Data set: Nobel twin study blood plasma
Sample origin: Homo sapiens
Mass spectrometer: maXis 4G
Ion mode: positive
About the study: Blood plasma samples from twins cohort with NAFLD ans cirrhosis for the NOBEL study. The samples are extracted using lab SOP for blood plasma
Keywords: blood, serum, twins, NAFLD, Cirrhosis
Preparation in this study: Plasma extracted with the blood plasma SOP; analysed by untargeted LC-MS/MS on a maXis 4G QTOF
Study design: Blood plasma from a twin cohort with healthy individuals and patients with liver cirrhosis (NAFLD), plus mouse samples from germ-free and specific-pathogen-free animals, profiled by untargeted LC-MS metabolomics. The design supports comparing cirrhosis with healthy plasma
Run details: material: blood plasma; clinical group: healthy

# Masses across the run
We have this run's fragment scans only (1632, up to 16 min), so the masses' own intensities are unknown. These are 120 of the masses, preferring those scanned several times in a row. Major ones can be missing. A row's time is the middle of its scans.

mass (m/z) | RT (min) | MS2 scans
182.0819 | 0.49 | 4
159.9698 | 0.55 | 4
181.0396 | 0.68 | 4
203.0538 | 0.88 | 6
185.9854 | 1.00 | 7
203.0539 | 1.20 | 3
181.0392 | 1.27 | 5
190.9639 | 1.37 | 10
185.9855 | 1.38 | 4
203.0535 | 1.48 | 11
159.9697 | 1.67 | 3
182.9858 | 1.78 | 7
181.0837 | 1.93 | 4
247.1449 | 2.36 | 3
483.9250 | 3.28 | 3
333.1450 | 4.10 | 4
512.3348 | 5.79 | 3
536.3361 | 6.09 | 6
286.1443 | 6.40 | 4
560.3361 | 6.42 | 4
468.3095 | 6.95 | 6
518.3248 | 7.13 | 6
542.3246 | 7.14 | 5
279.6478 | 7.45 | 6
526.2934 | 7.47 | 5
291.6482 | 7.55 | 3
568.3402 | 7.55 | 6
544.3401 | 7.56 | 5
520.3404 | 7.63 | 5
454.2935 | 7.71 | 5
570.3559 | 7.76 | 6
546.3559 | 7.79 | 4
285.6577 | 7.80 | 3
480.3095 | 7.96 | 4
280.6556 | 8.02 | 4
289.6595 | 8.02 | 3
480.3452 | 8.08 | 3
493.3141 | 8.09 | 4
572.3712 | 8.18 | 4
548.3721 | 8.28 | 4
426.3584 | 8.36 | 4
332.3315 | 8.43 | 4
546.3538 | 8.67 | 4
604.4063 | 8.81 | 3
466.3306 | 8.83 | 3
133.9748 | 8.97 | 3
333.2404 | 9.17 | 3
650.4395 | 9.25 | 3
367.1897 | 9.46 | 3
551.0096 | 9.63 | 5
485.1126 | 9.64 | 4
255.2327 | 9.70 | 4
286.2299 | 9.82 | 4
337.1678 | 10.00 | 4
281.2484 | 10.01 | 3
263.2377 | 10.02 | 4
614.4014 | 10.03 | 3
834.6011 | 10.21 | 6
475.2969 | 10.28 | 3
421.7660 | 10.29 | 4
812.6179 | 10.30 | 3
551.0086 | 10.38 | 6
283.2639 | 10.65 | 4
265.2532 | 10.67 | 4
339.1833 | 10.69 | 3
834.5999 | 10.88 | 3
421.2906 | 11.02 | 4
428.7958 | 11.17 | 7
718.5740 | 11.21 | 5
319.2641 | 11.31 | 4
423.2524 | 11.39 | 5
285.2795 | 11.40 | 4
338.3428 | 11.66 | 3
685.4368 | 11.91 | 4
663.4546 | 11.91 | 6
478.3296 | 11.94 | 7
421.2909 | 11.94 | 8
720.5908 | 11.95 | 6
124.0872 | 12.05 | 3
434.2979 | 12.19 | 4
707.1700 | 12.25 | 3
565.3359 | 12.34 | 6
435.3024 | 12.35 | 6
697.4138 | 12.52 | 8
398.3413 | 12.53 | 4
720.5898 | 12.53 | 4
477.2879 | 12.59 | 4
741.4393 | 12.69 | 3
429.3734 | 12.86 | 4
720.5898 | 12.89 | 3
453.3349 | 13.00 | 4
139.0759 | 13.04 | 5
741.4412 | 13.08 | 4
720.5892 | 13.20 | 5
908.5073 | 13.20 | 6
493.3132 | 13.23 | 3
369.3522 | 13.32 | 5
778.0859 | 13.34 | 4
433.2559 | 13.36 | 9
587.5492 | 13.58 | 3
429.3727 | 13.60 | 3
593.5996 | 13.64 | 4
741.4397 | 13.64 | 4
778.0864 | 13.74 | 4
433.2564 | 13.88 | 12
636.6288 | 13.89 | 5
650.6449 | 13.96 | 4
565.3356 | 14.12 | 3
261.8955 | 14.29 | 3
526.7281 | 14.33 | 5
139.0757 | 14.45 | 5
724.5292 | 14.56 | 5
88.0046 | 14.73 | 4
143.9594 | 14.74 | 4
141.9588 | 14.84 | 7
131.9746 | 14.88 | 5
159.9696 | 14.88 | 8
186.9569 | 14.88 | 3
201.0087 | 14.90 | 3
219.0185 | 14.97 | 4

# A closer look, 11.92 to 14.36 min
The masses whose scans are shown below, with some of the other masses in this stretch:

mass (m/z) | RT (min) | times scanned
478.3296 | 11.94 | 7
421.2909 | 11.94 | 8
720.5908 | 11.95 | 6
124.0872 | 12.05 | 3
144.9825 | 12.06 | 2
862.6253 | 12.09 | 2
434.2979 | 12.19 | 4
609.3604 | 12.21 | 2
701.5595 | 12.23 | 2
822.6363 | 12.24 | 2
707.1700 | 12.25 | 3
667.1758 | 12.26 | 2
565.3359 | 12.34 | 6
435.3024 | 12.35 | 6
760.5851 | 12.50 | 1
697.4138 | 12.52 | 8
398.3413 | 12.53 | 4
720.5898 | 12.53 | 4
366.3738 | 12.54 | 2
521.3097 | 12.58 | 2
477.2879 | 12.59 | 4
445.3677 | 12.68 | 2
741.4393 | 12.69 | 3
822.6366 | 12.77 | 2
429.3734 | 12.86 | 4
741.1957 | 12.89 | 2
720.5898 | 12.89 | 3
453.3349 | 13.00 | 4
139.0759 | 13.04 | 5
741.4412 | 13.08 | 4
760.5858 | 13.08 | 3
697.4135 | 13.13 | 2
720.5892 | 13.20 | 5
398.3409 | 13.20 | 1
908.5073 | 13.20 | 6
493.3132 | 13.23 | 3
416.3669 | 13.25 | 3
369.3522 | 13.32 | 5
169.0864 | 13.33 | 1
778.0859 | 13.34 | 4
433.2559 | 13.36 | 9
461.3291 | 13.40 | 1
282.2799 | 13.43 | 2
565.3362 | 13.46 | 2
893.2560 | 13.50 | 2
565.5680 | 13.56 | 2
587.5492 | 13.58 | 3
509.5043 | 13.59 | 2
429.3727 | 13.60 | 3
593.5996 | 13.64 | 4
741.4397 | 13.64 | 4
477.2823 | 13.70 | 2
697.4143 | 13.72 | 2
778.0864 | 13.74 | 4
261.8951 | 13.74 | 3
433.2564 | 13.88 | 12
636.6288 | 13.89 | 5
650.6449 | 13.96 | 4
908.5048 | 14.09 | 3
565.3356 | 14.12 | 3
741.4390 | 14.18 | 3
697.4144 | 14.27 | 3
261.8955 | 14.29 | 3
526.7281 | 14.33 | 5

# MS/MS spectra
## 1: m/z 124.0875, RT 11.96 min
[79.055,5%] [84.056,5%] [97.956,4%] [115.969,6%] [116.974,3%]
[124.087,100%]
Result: Best ion formula, uncertain: C6H10N3+. This scan alone may not settle the call.

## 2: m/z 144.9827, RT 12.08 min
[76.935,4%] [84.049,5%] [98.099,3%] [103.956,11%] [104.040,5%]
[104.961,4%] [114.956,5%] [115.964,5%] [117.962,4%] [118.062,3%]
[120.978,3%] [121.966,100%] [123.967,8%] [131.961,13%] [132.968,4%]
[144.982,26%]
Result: Likely inorganic or metal-containing ion.

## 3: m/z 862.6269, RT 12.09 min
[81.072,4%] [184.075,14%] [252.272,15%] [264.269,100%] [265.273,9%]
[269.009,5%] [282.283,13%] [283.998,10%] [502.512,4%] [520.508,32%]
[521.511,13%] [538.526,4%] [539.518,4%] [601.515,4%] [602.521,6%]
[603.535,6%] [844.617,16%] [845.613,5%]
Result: Probably Hex2Cer 34:1;O2, C46H87NO13, as [M+H]+. This scan alone may not settle the call.
Fragment ions:
- m/z 184.075 C12H10NO+
- m/z 264.269 C18H34N+
- m/z 520.508 C34H66NO2+
- m/z 603.535 C39H71O4+
- m/z 844.617 C46H86NO12+ (H2O lost)

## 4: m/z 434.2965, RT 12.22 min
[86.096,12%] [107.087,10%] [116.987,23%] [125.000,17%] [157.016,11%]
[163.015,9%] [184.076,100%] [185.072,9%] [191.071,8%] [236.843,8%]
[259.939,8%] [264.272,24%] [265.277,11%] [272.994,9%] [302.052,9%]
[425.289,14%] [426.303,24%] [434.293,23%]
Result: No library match. Formula: undetermined.

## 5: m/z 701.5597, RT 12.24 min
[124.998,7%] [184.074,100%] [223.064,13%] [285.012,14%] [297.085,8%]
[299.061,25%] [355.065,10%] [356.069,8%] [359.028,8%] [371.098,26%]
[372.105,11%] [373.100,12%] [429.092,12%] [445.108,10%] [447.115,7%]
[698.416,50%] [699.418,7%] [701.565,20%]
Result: Fragments are those of a sphingomyelin. Mass fits SM 34:2;O2, C39H77N2O6P, as [M+H]+.
Fragment ions:
- m/z 124.998 C4HN2O3+
- m/z 184.074 C5H15NO4P+
- m/z 701.565 C39H78N2O6P+ (precursor)

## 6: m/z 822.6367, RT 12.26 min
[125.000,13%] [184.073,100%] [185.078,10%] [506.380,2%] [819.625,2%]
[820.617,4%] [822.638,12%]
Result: Lipid: PC O-40:5 (C48H88NO7P, [M+H]+). Only the total of carbons and double bonds is known.
Fragment ions:
- m/z 125.000 C2H6O4P+
- m/z 184.073 C5H15NO4P+
- m/z 822.638 C48H89NO7P+ (precursor)

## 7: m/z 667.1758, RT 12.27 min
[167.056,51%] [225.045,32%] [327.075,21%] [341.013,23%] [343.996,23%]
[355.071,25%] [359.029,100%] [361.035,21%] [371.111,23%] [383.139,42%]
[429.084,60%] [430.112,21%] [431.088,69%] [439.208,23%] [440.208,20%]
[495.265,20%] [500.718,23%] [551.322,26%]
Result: Likely siloxane background ion. This scan alone may not settle the call.

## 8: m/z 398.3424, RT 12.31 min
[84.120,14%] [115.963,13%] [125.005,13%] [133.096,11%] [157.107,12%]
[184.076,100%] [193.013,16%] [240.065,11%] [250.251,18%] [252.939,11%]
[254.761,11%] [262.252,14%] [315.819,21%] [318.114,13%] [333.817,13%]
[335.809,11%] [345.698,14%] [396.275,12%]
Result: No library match. Tentative formulas, best first: C27H44NO+, score 0.13.

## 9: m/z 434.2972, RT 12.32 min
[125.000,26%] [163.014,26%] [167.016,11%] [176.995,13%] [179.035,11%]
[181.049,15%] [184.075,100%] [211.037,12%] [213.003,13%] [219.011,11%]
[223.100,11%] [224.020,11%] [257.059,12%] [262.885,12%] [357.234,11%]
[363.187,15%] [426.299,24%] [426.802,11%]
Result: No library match. Formula: undetermined.

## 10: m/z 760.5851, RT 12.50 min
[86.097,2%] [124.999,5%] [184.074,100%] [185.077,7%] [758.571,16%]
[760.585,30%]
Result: Lipid: PC 34:1 (C42H82NO8P, [M+H]+).
Fragment ions:
- m/z 124.999 C2H6O4P+
- m/z 184.074 C5H15NO4P+
- m/z 760.585 C42H83NO8P+ (precursor)

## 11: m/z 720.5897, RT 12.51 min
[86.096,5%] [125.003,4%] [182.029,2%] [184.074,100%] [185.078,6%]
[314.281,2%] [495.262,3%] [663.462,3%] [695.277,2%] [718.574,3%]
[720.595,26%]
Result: [M+H]+ of PC O-32:0, C40H82NO7P (rule-based lipid annotation).
Fragment ions:
- m/z 86.096 C5H12N+
- m/z 184.074 C5H15NO4P+
- m/z 720.595 C40H83NO7P+ (precursor)

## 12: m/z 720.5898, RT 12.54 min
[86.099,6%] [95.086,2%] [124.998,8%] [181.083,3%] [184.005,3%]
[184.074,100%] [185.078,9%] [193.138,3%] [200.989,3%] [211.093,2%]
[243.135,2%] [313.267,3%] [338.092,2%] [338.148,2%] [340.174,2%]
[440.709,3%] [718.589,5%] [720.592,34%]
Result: ether phosphatidylcholine; PC O-32:0; C40H82NO7P; [M+H]+. Only the total of carbons and double bonds is known.
Fragment ions:
- m/z 184.074 C5H15NO4P+

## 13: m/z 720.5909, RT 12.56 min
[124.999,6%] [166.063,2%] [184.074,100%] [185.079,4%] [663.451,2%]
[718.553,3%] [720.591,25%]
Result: Level 3: PC O-32:0 | C40H82NO7P | [M+H]+.
Fragment ions:
- m/z 124.999 C2H6O4P+
- m/z 184.074 C5H15NO4P+
- m/z 720.591 C40H83NO7P+ (precursor)

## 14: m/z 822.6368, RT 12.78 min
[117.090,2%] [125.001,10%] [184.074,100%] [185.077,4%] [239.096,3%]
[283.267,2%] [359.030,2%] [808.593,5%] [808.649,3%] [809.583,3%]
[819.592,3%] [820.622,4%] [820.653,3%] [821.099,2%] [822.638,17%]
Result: Lipid: PC O-40:5 (C48H88NO7P, [M+H]+).
Fragment ions:
- m/z 125.001 C2H6O4P+
- m/z 184.074 C5H15NO4P+
- m/z 822.638 C48H89NO7P+ (precursor)

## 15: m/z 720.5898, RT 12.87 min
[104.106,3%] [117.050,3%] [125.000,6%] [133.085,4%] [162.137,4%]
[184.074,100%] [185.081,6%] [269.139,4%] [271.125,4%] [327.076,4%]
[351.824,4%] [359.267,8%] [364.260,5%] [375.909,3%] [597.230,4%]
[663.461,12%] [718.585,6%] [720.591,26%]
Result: ether phosphatidylcholine; PC O-32:0; C40H82NO7P; [M+H]+.
Fragment ions:
- m/z 125.000 C2H6O4P+
- m/z 184.074 C5H15NO4P+
- m/z 185.081 C9H13O4+
- m/z 364.260 C18H39NO4P+
- m/z 720.591 C40H83NO7P+ (precursor)

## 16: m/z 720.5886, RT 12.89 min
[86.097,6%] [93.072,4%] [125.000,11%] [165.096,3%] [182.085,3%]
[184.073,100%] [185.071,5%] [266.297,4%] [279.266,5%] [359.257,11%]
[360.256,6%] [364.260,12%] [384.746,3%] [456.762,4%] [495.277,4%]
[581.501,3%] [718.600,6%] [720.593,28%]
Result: ether phosphatidylcholine; PC O-32:0; C40H82NO7P; [M+H]+. Sum composition; the individual chains are not resolved.
Fragment ions:
- m/z 86.097 C5H12N+
- m/z 125.000 C2H6O4P+
- m/z 184.073 C5H15NO4P+
- m/z 359.257 C23H35O3+
- m/z 364.260 C18H39NO4P+
- m/z 720.593 C40H83NO7P+ (precursor)

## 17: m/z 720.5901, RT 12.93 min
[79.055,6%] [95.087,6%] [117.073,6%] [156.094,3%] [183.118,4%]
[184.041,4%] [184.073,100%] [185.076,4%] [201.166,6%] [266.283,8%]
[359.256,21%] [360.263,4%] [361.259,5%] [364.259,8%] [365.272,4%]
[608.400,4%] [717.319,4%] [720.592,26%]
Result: Level 3: PC O-32:0 | C40H82NO7P | [M+H]+.
Fragment ions:
- m/z 79.055 C6H7+
- m/z 184.073 C5H15NO4P+
- m/z 266.283 C18H36N+
- m/z 359.256 C23H35O3+
- m/z 720.592 C40H83NO7P+ (precursor)

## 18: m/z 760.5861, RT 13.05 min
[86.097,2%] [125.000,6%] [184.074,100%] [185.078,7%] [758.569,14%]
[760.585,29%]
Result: PC 34:1, C42H82NO8P, [M+H]+; phosphatidylcholine by its class-specific fragments.
Fragment ions:
- m/z 125.000 C2H6O4P+
- m/z 184.074 C5H15NO4P+
- m/z 760.585 C42H83NO8P+ (precursor)

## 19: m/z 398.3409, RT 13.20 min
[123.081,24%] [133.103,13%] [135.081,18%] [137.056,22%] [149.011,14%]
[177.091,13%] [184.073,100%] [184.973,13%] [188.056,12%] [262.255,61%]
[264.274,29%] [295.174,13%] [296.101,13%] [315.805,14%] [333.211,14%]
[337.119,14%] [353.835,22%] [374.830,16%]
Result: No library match. Formula: undetermined.

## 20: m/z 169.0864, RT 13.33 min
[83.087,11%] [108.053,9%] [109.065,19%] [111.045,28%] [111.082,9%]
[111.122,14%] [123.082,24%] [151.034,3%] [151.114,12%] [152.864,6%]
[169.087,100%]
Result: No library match. Formula: undetermined. Mass differences fit C2H4O2 to 109.065, C3H2O3 to 83.087.

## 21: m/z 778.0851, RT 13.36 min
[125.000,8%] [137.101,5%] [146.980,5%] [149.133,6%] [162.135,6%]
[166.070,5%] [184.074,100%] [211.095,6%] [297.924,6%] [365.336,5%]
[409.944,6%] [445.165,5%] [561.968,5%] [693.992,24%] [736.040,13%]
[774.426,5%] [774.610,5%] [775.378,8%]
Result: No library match. Formula: undetermined. Mass differences fit C3H6 to 736.040.

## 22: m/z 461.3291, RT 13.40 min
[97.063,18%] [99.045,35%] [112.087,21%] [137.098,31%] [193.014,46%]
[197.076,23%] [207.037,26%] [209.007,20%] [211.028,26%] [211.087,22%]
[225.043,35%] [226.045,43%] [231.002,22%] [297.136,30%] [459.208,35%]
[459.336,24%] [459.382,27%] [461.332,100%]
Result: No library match. Formula: undetermined.

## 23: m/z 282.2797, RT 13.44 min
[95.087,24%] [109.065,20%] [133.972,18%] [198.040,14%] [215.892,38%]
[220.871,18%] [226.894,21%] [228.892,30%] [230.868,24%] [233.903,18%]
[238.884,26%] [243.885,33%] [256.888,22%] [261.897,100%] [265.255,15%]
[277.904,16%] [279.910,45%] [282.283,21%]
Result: Best ion formula, uncertain: C18H36NO+. Some main peaks are unassigned, so the spectrum may be mixed.

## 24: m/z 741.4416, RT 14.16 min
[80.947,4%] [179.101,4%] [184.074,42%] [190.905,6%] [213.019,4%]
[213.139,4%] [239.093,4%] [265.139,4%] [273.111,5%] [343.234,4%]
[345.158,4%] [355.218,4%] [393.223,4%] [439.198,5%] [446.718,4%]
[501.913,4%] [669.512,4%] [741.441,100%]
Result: Likely siloxane background ion. This scan alone may not settle the call.

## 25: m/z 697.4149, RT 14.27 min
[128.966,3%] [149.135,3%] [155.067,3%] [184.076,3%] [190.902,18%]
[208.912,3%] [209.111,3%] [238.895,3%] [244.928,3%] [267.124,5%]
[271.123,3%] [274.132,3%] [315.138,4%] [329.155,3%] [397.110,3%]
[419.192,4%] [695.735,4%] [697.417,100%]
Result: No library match. Formula: undetermined.

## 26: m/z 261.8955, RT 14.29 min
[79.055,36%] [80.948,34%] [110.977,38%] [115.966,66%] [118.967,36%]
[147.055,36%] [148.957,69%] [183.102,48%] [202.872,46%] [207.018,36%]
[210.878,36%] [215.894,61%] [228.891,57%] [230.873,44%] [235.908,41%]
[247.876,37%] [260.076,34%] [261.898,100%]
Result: Likely inorganic or metal-containing ion.

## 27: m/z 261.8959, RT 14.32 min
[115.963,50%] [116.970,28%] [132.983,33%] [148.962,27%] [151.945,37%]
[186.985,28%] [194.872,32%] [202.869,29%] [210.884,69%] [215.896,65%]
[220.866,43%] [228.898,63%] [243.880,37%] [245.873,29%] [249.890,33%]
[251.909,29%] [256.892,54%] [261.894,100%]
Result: Best ion formula, uncertain: C4H2BrNNaO6+. This scan alone may not settle the call. Some main peaks are unassigned, so the spectrum may be mixed.

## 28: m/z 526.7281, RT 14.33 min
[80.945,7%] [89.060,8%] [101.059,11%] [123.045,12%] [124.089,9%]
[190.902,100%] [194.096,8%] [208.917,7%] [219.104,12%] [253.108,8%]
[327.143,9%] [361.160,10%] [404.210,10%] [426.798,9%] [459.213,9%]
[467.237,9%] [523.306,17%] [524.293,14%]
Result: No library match. Formula: undetermined.

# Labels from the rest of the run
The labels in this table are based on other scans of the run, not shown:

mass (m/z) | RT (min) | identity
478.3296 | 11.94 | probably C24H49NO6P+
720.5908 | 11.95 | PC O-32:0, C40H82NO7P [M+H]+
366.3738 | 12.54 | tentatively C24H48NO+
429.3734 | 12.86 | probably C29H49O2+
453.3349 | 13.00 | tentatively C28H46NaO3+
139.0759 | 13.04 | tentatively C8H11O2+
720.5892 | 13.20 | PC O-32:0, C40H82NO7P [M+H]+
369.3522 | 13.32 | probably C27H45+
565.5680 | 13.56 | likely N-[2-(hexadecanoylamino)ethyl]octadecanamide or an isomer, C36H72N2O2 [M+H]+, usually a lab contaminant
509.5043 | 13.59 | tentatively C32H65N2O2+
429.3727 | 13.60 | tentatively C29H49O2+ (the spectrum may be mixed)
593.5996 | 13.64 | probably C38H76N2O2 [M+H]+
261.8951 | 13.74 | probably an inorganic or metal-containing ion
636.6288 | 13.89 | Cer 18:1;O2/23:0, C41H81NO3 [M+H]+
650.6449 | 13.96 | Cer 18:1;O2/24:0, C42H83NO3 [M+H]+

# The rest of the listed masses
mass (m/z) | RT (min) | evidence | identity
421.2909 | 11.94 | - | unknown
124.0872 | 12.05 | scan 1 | tentatively C6H10N3+
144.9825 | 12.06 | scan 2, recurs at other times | probably an inorganic or metal-containing ion (perhaps background, or a peak's tail)
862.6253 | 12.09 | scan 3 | likely Hex2Cer 34:1;O2, C46H87NO13 [M+H]+
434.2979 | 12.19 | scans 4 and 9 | unknown
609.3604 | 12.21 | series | probably an ethoxylated polymer, in a series with steps of C2H4O
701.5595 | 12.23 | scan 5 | SM 34:2;O2, C39H77N2O6P [M+H]+
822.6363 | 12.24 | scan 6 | PC O-40:5, C48H88NO7P [M+H]+
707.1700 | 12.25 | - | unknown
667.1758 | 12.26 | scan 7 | probably a siloxane background ion
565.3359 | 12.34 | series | probably an ethoxylated polymer, in a series with steps of C2H4O
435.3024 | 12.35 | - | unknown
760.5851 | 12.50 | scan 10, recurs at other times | PC 34:1, C42H82NO8P [M+H]+ (perhaps background, or a peak's tail)
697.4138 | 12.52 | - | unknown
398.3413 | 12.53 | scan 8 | unknown
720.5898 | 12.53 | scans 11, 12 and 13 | PC O-32:0, C40H82NO7P [M+H]+
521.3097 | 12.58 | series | probably an ethoxylated polymer, in a series with steps of C2H4O
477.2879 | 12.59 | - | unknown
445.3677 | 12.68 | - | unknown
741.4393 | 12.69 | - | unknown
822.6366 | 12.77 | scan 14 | PC O-40:5, C48H88NO7P [M+H]+
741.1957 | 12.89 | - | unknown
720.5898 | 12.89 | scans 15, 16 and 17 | PC O-32:0, C40H82NO7P [M+H]+
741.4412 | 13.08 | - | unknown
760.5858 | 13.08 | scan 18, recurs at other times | PC 34:1, C42H82NO8P [M+H]+ (perhaps background, or a peak's tail)
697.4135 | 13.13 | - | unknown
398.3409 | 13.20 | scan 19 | unknown
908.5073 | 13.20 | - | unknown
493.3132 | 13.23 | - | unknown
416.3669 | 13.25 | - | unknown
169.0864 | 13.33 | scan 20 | unknown
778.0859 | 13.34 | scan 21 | unknown
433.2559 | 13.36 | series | probably an ethoxylated polymer, in a series with steps of C2H4O
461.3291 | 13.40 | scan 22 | unknown
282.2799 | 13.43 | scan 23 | tentatively C18H36NO+ (the spectrum may be mixed)
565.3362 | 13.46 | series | probably an ethoxylated polymer, in a series with steps of C2H4O
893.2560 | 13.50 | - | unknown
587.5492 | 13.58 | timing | probably [M+Na]+ of the molecule that gives 565.5680 (likely N-[2-(hexadecanoylamino)ethyl]octadecanamide or an isomer), usually a lab contaminant
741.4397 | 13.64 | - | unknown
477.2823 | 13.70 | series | probably an ethoxylated polymer, in a series with steps of C2H4O
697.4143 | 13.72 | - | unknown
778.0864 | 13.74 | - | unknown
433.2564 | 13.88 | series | probably an ethoxylated polymer, in a series with steps of C2H4O
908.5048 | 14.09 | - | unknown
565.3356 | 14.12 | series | probably an ethoxylated polymer, in a series with steps of C2H4O
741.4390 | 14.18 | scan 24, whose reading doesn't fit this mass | unknown
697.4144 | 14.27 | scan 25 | unknown
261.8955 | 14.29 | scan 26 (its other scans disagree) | probably an inorganic or metal-containing ion
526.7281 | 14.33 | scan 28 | unknown

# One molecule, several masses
- At 13.56 min, 2 masses probably come from one molecule, likely N-[2-(hexadecanoylamino)ethyl]octadecanamide or an isomer (C36H72N2O2), usually a lab contaminant: 565.5680 [M+H]+ and 587.5492 [M+Na]+.